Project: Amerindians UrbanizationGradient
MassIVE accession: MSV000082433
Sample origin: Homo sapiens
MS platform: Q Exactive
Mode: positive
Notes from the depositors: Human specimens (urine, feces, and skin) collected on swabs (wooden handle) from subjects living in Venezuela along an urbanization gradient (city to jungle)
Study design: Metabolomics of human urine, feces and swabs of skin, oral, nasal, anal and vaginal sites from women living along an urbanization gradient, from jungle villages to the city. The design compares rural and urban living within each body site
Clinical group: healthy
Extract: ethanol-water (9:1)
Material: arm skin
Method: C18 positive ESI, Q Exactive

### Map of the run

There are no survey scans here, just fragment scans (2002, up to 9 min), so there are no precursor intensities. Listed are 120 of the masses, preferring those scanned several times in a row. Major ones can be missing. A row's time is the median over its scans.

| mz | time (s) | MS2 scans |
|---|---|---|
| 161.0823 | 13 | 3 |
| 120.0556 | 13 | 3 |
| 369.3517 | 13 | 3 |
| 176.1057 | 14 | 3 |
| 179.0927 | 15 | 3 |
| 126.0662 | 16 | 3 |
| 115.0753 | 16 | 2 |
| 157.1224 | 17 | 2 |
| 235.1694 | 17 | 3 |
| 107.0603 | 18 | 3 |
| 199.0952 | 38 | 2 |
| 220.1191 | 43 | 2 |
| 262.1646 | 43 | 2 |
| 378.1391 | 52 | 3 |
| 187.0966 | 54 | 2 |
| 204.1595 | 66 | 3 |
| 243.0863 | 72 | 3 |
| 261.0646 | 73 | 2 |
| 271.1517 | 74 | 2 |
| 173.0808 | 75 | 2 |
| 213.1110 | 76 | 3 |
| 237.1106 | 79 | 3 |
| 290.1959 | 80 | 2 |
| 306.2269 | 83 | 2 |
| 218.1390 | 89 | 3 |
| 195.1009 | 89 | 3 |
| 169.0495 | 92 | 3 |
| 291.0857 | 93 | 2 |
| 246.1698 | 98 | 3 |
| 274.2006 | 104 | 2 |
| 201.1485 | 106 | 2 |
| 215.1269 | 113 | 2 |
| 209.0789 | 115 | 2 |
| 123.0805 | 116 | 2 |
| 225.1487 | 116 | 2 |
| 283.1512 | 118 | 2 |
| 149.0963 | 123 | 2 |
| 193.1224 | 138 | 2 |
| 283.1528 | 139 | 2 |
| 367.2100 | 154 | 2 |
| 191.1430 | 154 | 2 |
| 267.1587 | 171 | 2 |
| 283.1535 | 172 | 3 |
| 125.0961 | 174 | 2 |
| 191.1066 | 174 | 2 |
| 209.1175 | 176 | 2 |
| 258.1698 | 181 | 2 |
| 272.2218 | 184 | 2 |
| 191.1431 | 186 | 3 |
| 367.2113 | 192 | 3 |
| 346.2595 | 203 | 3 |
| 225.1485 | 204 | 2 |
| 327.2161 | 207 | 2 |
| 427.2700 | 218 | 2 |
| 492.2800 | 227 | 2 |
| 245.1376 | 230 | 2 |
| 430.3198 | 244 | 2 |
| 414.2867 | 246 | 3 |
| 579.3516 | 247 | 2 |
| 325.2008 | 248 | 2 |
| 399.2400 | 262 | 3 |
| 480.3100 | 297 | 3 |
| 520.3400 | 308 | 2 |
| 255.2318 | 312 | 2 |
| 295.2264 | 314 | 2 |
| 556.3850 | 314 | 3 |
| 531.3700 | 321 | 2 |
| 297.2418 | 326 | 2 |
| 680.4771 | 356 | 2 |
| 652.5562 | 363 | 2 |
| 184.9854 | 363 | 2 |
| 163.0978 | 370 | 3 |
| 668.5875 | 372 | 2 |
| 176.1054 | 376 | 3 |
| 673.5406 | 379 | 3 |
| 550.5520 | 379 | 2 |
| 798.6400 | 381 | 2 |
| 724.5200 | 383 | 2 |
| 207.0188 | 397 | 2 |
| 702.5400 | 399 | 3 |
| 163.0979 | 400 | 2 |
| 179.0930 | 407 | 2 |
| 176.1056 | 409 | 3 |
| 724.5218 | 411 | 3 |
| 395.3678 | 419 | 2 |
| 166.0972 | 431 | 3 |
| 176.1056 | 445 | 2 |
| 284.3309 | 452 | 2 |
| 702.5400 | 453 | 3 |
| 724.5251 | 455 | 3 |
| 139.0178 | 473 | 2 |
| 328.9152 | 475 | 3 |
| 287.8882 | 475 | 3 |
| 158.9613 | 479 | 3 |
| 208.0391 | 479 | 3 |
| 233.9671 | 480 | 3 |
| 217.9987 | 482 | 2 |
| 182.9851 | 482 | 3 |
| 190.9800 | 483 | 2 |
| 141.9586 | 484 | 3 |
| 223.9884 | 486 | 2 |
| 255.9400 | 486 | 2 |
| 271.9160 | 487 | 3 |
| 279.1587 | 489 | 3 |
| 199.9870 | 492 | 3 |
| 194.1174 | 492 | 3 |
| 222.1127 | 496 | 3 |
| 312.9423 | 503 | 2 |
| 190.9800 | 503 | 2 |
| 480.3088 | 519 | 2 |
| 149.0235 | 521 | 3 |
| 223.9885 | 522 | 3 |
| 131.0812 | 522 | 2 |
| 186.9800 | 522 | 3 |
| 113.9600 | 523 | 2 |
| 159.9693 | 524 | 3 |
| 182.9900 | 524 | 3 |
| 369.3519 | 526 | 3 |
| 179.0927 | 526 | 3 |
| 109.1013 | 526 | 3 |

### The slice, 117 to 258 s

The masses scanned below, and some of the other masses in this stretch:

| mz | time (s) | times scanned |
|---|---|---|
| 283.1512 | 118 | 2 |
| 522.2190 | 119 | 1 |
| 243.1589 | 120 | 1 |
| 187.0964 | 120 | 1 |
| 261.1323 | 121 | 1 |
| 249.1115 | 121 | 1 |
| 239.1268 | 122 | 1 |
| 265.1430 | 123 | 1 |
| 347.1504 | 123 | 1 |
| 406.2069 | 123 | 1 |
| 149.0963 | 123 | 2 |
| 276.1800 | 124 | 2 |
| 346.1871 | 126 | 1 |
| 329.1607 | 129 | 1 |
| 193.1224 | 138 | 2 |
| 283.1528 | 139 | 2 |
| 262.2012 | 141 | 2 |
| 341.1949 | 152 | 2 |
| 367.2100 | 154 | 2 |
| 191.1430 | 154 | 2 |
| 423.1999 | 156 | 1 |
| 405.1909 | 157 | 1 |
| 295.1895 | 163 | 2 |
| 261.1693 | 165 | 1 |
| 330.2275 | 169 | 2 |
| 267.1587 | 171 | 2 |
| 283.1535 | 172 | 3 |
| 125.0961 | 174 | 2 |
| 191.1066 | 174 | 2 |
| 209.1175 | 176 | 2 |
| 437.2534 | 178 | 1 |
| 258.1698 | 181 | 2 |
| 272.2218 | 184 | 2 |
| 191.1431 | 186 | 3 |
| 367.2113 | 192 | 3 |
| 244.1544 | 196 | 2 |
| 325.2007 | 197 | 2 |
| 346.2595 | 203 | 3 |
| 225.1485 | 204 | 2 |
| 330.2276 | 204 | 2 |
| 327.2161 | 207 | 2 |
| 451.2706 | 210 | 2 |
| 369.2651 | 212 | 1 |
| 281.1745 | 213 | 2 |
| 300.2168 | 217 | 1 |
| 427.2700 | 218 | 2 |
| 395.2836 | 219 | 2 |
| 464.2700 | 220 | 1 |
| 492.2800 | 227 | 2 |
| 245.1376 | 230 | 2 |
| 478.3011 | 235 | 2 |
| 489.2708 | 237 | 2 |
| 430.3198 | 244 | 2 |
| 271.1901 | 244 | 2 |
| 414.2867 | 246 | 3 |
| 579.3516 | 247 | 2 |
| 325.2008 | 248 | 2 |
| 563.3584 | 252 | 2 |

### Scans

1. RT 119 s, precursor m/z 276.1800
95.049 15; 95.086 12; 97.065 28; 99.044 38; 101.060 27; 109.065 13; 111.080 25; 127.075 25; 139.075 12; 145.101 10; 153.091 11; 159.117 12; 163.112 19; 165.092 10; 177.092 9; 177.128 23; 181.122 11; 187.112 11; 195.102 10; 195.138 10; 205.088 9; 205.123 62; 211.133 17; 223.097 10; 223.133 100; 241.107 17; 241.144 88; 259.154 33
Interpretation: Ion C13H26NO5+, likely [M+NH4]+ of C13H22O5; structure open.
Fragment ions:
95.049: C6H7O+
95.086: C7H11+
97.065: C6H9O+
99.044: C5H7O2+
101.060: C5H9O2+
109.065: C7H9O+
111.080: C7H11O+
127.075: C7H11O2+
139.075: C8H11O2+
145.101: C11H13+
159.117: C12H15+
163.112: C11H15O+
165.092: C10H13O2+
177.092: C11H13O2+
177.128: C12H17O+
181.122: C11H17O2+
187.112: C13H15O+
195.102: C11H15O3+
195.138: C12H19O2+
205.123: C13H17O2+
211.133: C12H19O3+
223.133: C13H19O3+ (2 H2O + NH3 lost)
241.144: C13H21O4+ (H2O + NH3 lost)
259.154: C13H23O5+ (NH3 lost)

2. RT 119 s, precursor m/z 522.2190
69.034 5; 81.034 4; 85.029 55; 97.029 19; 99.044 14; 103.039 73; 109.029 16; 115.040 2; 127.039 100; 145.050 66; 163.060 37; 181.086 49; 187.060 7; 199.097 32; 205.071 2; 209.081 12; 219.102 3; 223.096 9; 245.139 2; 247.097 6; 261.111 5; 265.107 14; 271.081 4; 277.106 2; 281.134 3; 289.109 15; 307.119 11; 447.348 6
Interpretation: Ion C22H36NO13+, likely [M+NH4]+ of C22H32O13; structure open.
Fragment ions:
69.034: C4H5O+
81.034: C5H5O+
85.029: C4H5O2+
97.029: C5H5O2+
99.044: C5H7O2+
103.039: C4H7O3+
109.029: C6H5O2+
127.039: C6H7O3+
145.050: C6H9O4+
163.060: C6H11O5+
181.086: C10H13O3+
187.060: C8H11O5+
199.097: C10H15O4+
209.081: C11H13O4+
223.096: C12H15O4+
247.097: C14H15O4+
261.111: C15H17O4+
265.107: C14H17O5+
271.081: C12H15O7+

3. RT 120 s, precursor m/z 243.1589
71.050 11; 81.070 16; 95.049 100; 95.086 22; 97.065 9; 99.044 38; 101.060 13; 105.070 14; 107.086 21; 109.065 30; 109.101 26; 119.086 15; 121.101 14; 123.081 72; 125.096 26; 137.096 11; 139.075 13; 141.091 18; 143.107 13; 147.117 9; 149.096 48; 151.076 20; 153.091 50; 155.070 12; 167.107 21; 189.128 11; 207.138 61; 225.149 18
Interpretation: Ion C13H23O4+, likely [M+H]+ of C13H22O4; structure open.
Fragment ions:
71.050: C4H7O+
81.070: C6H9+
95.049: C6H7O+
95.086: C7H11+
97.065: C6H9O+
99.044: C5H7O2+
101.060: C5H9O2+
105.070: C8H9+
107.086: C8H11+
109.065: C7H9O+
109.101: C8H13+
119.086: C9H11+
137.096: C9H13O+
139.075: C8H11O2+
141.091: C8H13O2+
143.107: C8H15O2+
147.117: C11H15+
149.096: C10H13O+
153.091: C9H13O2+ (C4H10O2 lost)
155.070: C8H11O3+ (C5H12O lost)
167.107: C10H15O2+ (C3H8O2 lost)
189.128: C13H17O+ (3 H2O lost)
207.138: C13H19O2+ (2 H2O lost)
225.149: C13H21O3+ (H2O lost)

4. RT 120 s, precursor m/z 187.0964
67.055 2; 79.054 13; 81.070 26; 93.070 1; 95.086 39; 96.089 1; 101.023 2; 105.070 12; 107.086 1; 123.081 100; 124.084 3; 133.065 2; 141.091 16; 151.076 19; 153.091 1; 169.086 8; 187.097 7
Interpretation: The ion is C9H15O4+.
Fragment ions:
79.054: C6H7+
81.070: C6H9+
95.086: C7H11+ (C2H4O4 lost)
105.070: C8H9+
141.091: C8H13O2+ (CH2O2 lost)
151.076: C9H11O2+ (2 H2O lost)
169.086: C9H13O3+ (H2O lost)
187.097: C9H15O4+ precursor

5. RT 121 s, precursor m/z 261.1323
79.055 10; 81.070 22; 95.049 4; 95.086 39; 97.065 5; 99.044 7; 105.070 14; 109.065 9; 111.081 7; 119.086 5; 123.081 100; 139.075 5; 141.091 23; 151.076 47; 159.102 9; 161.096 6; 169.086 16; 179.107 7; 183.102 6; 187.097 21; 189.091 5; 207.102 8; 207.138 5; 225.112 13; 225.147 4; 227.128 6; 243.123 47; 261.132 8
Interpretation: The ion is C12H21O6+.
Fragment ions:
79.055: C6H7+
81.070: C6H9+
95.049: C6H7O+
95.086: C7H11+
97.065: C6H9O+
99.044: C5H7O2+
105.070: C8H9+
109.065: C7H9O+
111.081: C7H11O+
119.086: C9H11+
139.075: C8H11O2+
141.091: C8H13O2+
151.076: C9H11O2+
159.102: C8H15O3+
161.096: C11H13O+
169.086: C9H13O3+ (C3H8O3 lost)
179.107: C11H15O2+
183.102: C10H15O3+ (C2H6O3 lost)
187.097: C9H15O4+ (C3H6O2 lost)
189.091: C12H13O2+
207.102: C12H15O3+ (3 H2O lost)
225.112: C12H17O4+ (2 H2O lost)
243.123: C12H19O5+ (H2O lost)
261.132: C12H21O6+ precursor

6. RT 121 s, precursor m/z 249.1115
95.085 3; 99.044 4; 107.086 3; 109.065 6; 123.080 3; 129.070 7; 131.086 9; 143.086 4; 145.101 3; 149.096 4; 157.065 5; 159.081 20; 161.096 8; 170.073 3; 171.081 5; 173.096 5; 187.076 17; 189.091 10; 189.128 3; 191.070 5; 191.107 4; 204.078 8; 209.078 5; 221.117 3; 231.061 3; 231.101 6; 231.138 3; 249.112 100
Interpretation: The ion is C14H17O4+.
Fragment ions:
95.085: C7H11+
99.044: C5H7O2+
107.086: C8H11+
109.065: C7H9O+
129.070: C10H9+
131.086: C10H11+
143.086: C11H11+
145.101: C11H13+
149.096: C10H13O+
157.065: C11H9O+ (C3H8O3 lost)
159.081: C11H11O+ (C3H6O3 lost)
161.096: C11H13O+ (C3H4O3 lost)
170.073: C12H10O+•
171.081: C12H11O+ (C2H6O3 lost)
173.096: C12H13O+ (C2H4O3 lost)
187.076: C12H11O2+ (C2H6O2 lost)
189.091: C12H13O2+ (C2H4O2 lost)
191.070: C11H11O3+ (C3H6O lost)
191.107: C12H15O2+ (C2H2O2 lost)
204.078: C12H12O3+•
221.117: C13H17O3+ (CO lost)
231.101: C14H15O3+ (H2O lost)
249.112: C14H17O4+ precursor

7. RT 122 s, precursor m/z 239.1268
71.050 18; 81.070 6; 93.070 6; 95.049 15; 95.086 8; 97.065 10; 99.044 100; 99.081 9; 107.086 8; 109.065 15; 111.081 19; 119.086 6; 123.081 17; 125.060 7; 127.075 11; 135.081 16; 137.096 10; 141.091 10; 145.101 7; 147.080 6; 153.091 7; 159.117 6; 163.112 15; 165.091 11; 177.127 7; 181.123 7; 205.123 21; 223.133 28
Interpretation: The ion is C13H19O4+. This ion alone may not settle the call.
Fragment ions:
71.050: C4H7O+
81.070: C6H9+
93.070: C7H9+
95.049: C6H7O+
95.086: C7H11+
97.065: C6H9O+
99.044: C5H7O2+
99.081: C6H11O+
107.086: C8H11+
109.065: C7H9O+
111.081: C7H11O+
119.086: C9H11+
125.060: C7H9O2+
127.075: C7H11O2+
135.081: C9H11O+
137.096: C9H13O+
141.091: C8H13O2+ (C5H6O2 lost)
145.101: C11H13+ (C2H6O4 lost)
147.080: C10H11O+ (C3H8O3 lost)
153.091: C9H13O2+ (C4H6O2 lost)
159.117: C12H15+ (CH4O4 lost)
163.112: C11H15O+ (C2H4O3 lost)
165.091: C10H13O2+ (C3H6O2 lost)
177.127: C12H17O+ (CH2O3 lost)
181.123: C11H17O2+ (C2H2O2 lost)

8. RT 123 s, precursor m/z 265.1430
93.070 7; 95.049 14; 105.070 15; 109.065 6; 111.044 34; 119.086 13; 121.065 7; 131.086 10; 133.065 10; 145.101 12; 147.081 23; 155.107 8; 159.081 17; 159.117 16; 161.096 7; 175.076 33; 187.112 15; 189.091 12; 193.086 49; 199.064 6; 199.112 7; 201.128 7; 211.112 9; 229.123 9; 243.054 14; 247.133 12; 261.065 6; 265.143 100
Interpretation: The ion is C15H21O4+.
Fragment ions:
93.070: C7H9+
95.049: C6H7O+
105.070: C8H9+
109.065: C7H9O+
111.044: C6H7O2+
119.086: C9H11+
121.065: C8H9O+
131.086: C10H11+
133.065: C9H9O+
145.101: C11H13+
147.081: C10H11O+
155.107: C9H15O2+
159.081: C11H11O+
159.117: C12H15+
161.096: C11H13O+
175.076: C11H11O2+ (C4H10O2 lost)
187.112: C13H15O+ (C2H6O3 lost)
189.091: C12H13O2+ (C3H8O2 lost)
193.086: C11H13O3+ (C4H8O lost)
199.112: C14H15O+
201.128: C14H17O+ (CH2O2 + H2O lost)
211.112: C15H15O+ (3 H2O lost)
229.123: C15H17O2+ (2 H2O lost)
247.133: C15H19O3+ (H2O lost)
265.143: C15H21O4+ precursor

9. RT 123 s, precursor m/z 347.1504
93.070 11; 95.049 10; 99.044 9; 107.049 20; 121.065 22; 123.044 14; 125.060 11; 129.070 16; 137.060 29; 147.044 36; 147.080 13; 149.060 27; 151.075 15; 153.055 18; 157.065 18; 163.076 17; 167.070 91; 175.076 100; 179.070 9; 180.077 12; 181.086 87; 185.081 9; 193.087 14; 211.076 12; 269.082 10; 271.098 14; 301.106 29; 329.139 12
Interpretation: Ion C19H23O6+, likely [M+H]+ of C19H22O6; structure open.
Fragment ions:
93.070: C7H9+
95.049: C6H7O+
99.044: C5H7O2+
107.049: C7H7O+
121.065: C8H9O+
123.044: C7H7O2+
125.060: C7H9O2+
129.070: C10H9+
137.060: C8H9O2+
147.044: C9H7O2+
147.080: C10H11O+
149.060: C9H9O2+
151.075: C9H11O2+
153.055: C8H9O3+
157.065: C11H9O+
163.076: C10H11O2+
167.070: C9H11O3+
175.076: C11H11O2+
179.070: C10H11O3+
180.077: C10H12O3+•
181.086: C10H13O3+
185.081: C9H13O4+
193.087: C11H13O3+
211.076: C14H11O2+
269.082: C16H13O4+
301.106: C17H17O5+ (C2H6O lost)
329.139: C19H21O5+ (H2O lost)

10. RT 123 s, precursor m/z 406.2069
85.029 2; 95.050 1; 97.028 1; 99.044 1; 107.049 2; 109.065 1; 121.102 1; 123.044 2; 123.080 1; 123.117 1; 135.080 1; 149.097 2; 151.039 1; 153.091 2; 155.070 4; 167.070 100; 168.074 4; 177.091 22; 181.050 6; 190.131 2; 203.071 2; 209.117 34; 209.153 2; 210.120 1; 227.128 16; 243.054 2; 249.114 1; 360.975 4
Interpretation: Ion C18H32NO9+, likely [M+NH4]+ of C18H28O9; structure open.
Fragment ions:
155.070: C8H11O3+
167.070: C9H11O3+
177.091: C11H13O2+
181.050: C9H9O4+
209.117: C12H17O3+
227.128: C12H19O4+

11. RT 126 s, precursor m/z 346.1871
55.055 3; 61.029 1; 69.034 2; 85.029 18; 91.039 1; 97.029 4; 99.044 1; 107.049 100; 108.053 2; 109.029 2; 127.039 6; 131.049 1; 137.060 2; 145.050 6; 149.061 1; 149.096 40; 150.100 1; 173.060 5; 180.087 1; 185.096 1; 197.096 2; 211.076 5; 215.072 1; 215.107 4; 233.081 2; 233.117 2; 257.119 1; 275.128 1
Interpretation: [M+NH4]+ of C16H24O7; probably Rhododendrin, CC(CCc1ccc(O)cc1)OC1OC(CO)C(O)C(O)C1O or a near isomer.
Fragment ions:
85.029: C4H5O2+
97.029: C5H5O2+
107.049: C7H7O+
127.039: C6H7O3+
145.050: C6H9O4+
149.096: C10H13O+
173.060: C11H9O2+
215.107: C14H15O2+

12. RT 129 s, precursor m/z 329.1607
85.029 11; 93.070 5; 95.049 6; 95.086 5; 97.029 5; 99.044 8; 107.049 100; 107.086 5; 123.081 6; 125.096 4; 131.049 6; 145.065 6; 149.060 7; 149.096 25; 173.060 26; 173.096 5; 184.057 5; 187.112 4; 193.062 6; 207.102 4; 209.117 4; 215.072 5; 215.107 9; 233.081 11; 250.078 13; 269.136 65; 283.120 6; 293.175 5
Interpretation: Comes out with scan 11, and together they fit one molecule, C16H24O7, as [M+NH4]+ there and [M+H]+ here. [M+H]+ of C16H24O7; a weak lead is Rhododendrin, CC(CCc1ccc(O)cc1)OC1OC(CO)C(O)C(O)C1O or something close to it.
Fragment ions:
85.029: C4H5O2+
93.070: C7H9+
95.049: C6H7O+
95.086: C7H11+
97.029: C5H5O2+
99.044: C5H7O2+
107.049: C7H7O+
107.086: C8H11+
131.049: C9H7O+
145.065: C10H9O+
149.060: C9H9O2+
149.096: C10H13O+
173.060: C11H9O2+
173.096: C12H13O+
187.112: C13H15O+
207.102: C12H15O3+
209.117: C12H17O3+
215.107: C14H15O2+
233.081: C13H13O4+
Chance of each structure for C16H24O7 [M+H]+:
Rhododendrin, CC(CCc1ccc(O)cc1)OC1OC(CO)C(O)C(O)C1O, p=0.38
CC(O)CCc1ccc(OC2OC(CO)C(O)C(O)C2O)cc1, p=0.06
other, p=0.56

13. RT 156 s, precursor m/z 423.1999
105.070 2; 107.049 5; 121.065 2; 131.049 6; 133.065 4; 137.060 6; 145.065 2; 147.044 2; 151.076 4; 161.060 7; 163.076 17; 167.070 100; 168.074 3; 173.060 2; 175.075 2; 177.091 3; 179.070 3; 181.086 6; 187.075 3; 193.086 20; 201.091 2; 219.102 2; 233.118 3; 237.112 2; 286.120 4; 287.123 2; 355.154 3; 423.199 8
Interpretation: Tentatively 5,5'-Dimethoxysecoisolariciresinol, COc1cc(CC(CO)C(CO)Cc2cc(OC)c(O)c(OC)c2)cc(OC)c1O (C22H30O8, [M+H]+). Likely class: Dibenzylbutane lignans.
Fragment ions:
107.049: C7H7O+
131.049: C9H7O+
137.060: C8H9O2+
161.060: C10H9O2+
163.076: C10H11O2+
167.070: C9H11O3+
181.086: C10H13O3+
193.086: C11H13O3+
423.199: C22H31O8+ precursor
Chance of each structure for C22H30O8 [M+H]+:
5,5'-Dimethoxysecoisolariciresinol, COc1cc(CC(CO)C(CO)Cc2cc(OC)c(O)c(OC)c2)cc(OC)c1O, p=0.56
COc1cc(CC(O)C(O)CC(O)CCc2cc(OC)c(O)c(OC)c2)ccc1O, p=0.04
other, p=0.40

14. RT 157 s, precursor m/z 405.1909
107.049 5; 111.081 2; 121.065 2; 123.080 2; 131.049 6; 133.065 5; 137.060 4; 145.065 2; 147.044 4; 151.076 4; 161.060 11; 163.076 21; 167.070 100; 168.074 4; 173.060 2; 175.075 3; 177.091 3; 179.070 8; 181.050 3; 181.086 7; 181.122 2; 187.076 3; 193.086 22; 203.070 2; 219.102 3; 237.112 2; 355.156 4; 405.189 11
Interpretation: Elutes with scan 13, and together they fit one molecule, C22H30O8, as [M+H]+ there and [M+H-H2O]+ here. The ion is then C22H29O7+.
Fragment ions:
107.049: C7H7O+
131.049: C9H7O+
133.065: C9H9O+
137.060: C8H9O2+
147.044: C9H7O2+
151.076: C9H11O2+
161.060: C10H9O2+
163.076: C10H11O2+
167.070: C9H11O3+
179.070: C10H11O3+
181.086: C10H13O3+
193.086: C11H13O3+
405.189: C22H29O7+ precursor

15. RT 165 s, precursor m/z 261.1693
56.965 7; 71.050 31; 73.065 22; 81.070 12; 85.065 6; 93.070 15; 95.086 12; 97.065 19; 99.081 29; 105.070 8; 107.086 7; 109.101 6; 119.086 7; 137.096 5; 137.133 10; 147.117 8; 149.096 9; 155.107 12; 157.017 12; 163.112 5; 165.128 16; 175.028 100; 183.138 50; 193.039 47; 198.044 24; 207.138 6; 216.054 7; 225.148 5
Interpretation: Ion C13H25O5+, likely [M+H]+ of C13H24O5; structure open.
Fragment ions:
71.050: C4H7O+
73.065: C4H9O+
81.070: C6H9+
85.065: C5H9O+
93.070: C7H9+
95.086: C7H11+
97.065: C6H9O+
99.081: C6H11O+
105.070: C8H9+
107.086: C8H11+
109.101: C8H13+
119.086: C9H11+
137.096: C9H13O+
137.133: C10H17+
147.117: C11H15+
149.096: C10H13O+
155.107: C9H15O2+
163.112: C11H15O+
165.128: C11H17O+
183.138: C11H19O2+ (C2H6O3 lost)
207.138: C13H19O2+ (3 H2O lost)
225.148: C13H21O3+ (2 H2O lost)

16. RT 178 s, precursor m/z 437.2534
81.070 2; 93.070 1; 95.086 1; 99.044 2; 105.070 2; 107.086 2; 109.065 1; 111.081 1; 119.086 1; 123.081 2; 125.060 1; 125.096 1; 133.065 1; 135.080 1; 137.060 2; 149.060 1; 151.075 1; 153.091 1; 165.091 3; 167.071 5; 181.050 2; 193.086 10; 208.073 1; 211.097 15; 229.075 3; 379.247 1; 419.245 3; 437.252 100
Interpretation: Formula C24H36O7 ([M+H]+), rings plus double bonds: 7. No structure assigned.
Fragment ions:
81.070: C6H9+
93.070: C7H9+
95.086: C7H11+
99.044: C5H7O2+
105.070: C8H9+
107.086: C8H11+
109.065: C7H9O+
111.081: C7H11O+
119.086: C9H11+
125.060: C7H9O2+
133.065: C9H9O+
135.080: C9H11O+
137.060: C8H9O2+
149.060: C9H9O2+
151.075: C9H11O2+
153.091: C9H13O2+
165.091: C10H13O2+
167.071: C9H11O3+
181.050: C9H9O4+
193.086: C11H13O3+
211.097: C11H15O4+
379.247: C22H35O5+ (C2H2O2 lost)
419.245: C24H35O6+ (H2O lost)
437.252: C24H37O7+ precursor

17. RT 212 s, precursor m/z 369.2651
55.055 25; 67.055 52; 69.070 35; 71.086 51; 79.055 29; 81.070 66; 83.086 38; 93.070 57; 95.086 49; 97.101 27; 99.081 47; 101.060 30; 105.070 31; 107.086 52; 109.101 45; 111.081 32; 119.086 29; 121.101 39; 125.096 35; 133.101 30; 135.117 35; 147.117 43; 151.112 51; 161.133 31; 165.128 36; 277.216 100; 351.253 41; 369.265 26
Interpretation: Best ion formula, uncertain: C21H37O5+.
Fragment ions:
55.055: C4H7+
67.055: C5H7+
69.070: C5H9+
71.086: C5H11+
79.055: C6H7+
81.070: C6H9+
83.086: C6H11+
93.070: C7H9+
95.086: C7H11+
97.101: C7H13+
99.081: C6H11O+
101.060: C5H9O2+
105.070: C8H9+
107.086: C8H11+
109.101: C8H13+
111.081: C7H11O+
119.086: C9H11+
135.117: C10H15+
147.117: C11H15+
151.112: C10H15O+
161.133: C12H17+
165.128: C11H17O+
277.216: C18H29O2+ (C3H8O3 lost)
351.253: C21H35O4+ (H2O lost)
369.265: C21H37O5+ precursor

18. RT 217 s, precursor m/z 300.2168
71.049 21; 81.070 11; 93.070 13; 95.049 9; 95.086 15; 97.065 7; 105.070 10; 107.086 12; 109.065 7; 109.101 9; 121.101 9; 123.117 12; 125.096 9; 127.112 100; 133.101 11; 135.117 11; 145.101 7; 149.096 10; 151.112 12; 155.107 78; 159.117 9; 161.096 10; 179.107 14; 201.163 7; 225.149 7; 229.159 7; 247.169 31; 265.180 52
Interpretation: Ion C16H30NO4+, likely [M+NH4]+ of C16H26O4; structure open.
Fragment ions:
71.049: C4H7O+
81.070: C6H9+
93.070: C7H9+
95.049: C6H7O+
95.086: C7H11+
97.065: C6H9O+
105.070: C8H9+
107.086: C8H11+
109.065: C7H9O+
109.101: C8H13+
123.117: C9H15+
127.112: C8H15O+
135.117: C10H15+
145.101: C11H13+
149.096: C10H13O+
151.112: C10H15O+
155.107: C9H15O2+
159.117: C12H15+
161.096: C11H13O+
201.163: C15H21+
225.149: C13H21O3+ (C3H9NO lost)
229.159: C16H21O+
247.169: C16H23O2+ (2 H2O + NH3 lost)
265.180: C16H25O3+ (H2O + NH3 lost)

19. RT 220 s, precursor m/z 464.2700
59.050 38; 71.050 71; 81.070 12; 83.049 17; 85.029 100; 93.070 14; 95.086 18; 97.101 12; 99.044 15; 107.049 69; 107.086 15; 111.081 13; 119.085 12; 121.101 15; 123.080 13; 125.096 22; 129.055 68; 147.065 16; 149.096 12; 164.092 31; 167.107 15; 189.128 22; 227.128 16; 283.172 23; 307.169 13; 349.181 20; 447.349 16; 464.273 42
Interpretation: Low-mass fragments fit 149.096 C10H13O+, 129.055 C6H9O3+, 119.085 C9H11+, 111.081 C7H11O+, 107.086 C8H11+, 97.101 C7H13+, 95.086 C7H11+, 93.070 C7H9+, 85.029 C4H5O2+, 83.049 C5H7O+, 81.070 C6H9+, 71.050 C4H7O+, 59.050 C3H7O+.

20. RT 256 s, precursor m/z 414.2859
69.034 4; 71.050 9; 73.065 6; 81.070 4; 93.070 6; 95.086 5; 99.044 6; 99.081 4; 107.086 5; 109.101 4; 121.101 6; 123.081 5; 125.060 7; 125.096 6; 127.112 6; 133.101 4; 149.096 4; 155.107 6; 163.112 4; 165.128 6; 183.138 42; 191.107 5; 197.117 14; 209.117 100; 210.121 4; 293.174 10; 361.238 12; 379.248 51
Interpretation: Ion C22H40NO6+, likely [M+NH4]+ of C22H36O6; structure open.
Fragment ions:
71.050: C4H7O+
73.065: C4H9O+
93.070: C7H9+
95.086: C7H11+
99.044: C5H7O2+
107.086: C8H11+
109.101: C8H13+
125.060: C7H9O2+
127.112: C8H15O+
155.107: C9H15O2+
163.112: C11H15O+
165.128: C11H17O+
183.138: C11H19O2+
191.107: C12H15O2+
197.117: C11H17O3+
209.117: C12H17O3+
361.238: C22H33O4+ (2 H2O + NH3 lost)
379.248: C22H35O5+ (H2O + NH3 lost)

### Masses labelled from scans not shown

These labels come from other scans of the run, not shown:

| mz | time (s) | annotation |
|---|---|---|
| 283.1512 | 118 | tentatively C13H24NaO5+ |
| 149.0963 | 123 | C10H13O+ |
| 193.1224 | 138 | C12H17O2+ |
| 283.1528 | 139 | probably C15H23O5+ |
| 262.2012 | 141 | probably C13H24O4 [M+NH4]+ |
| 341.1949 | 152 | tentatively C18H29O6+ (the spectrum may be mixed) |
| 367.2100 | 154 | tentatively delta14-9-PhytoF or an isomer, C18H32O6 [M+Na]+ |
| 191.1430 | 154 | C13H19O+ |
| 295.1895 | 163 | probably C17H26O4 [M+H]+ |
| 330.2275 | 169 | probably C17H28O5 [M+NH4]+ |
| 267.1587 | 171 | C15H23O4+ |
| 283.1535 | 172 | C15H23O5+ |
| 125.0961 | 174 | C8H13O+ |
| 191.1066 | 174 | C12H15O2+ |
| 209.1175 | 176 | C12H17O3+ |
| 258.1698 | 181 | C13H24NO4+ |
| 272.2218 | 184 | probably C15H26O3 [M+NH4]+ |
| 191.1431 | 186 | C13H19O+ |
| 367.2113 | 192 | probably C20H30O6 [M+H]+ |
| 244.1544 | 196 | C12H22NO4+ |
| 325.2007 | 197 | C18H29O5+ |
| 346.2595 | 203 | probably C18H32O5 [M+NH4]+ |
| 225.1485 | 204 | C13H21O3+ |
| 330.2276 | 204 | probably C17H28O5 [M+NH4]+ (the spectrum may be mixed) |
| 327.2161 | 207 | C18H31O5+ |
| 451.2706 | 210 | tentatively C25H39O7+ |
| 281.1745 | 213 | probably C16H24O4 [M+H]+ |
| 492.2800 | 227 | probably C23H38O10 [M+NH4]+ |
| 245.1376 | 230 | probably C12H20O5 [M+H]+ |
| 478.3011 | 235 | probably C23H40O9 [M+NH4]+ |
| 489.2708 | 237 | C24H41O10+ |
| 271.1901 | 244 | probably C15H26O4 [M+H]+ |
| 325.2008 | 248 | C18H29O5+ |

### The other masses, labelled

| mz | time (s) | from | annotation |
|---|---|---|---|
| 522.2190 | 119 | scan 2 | probably C22H32O13 [M+NH4]+ |
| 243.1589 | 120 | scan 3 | probably C13H22O4 [M+H]+ |
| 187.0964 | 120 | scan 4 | C9H15O4+ |
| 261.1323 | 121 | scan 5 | C12H21O6+ |
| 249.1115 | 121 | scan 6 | C14H17O4+ |
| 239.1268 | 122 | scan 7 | probably C13H19O4+ |
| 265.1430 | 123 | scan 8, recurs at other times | C15H21O4+ (perhaps background, or a peak's tail) |
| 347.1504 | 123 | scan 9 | probably C19H22O6 [M+H]+ |
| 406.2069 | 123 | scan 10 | probably C18H28O9 [M+NH4]+ |
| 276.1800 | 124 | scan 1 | probably C13H22O5 [M+NH4]+ |
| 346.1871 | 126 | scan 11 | likely Rhododendrin or an isomer, C16H24O7 [M+NH4]+ |
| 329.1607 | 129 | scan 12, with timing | probably [M+H]+ of the molecule that gives 346.1871 (likely Rhododendrin or an isomer) |
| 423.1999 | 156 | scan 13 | tentatively 5,5'-Dimethoxysecoisolariciresinol, C22H30O8 [M+H]+ |
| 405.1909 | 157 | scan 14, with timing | probably [M+H-H2O]+ of the molecule that gives 423.1999 (tentatively 5,5'-Dimethoxysecoisolariciresinol) |
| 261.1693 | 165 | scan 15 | probably C13H24O5 [M+H]+ |
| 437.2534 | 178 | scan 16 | probably C24H36O7 [M+H]+ |
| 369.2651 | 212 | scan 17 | tentatively C21H37O5+ |
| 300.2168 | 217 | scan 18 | probably C16H26O4 [M+NH4]+ |
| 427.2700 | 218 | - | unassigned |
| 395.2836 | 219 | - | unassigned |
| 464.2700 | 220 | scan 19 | unassigned |
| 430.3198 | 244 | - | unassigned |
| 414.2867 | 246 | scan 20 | probably C22H36O6 [M+NH4]+ |
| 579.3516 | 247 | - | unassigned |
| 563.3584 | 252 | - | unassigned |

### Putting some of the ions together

- At 126 s, 2 masses probably come from one molecule, likely Rhododendrin or an isomer (C16H24O7): 346.1871 [M+NH4]+ and 329.1607 [M+H]+.
- At 156 s, 2 masses probably come from one molecule, tentatively 5,5'-Dimethoxysecoisolariciresinol (C22H30O8): 423.1999 [M+H]+ and 405.1909 [M+H-H2O]+.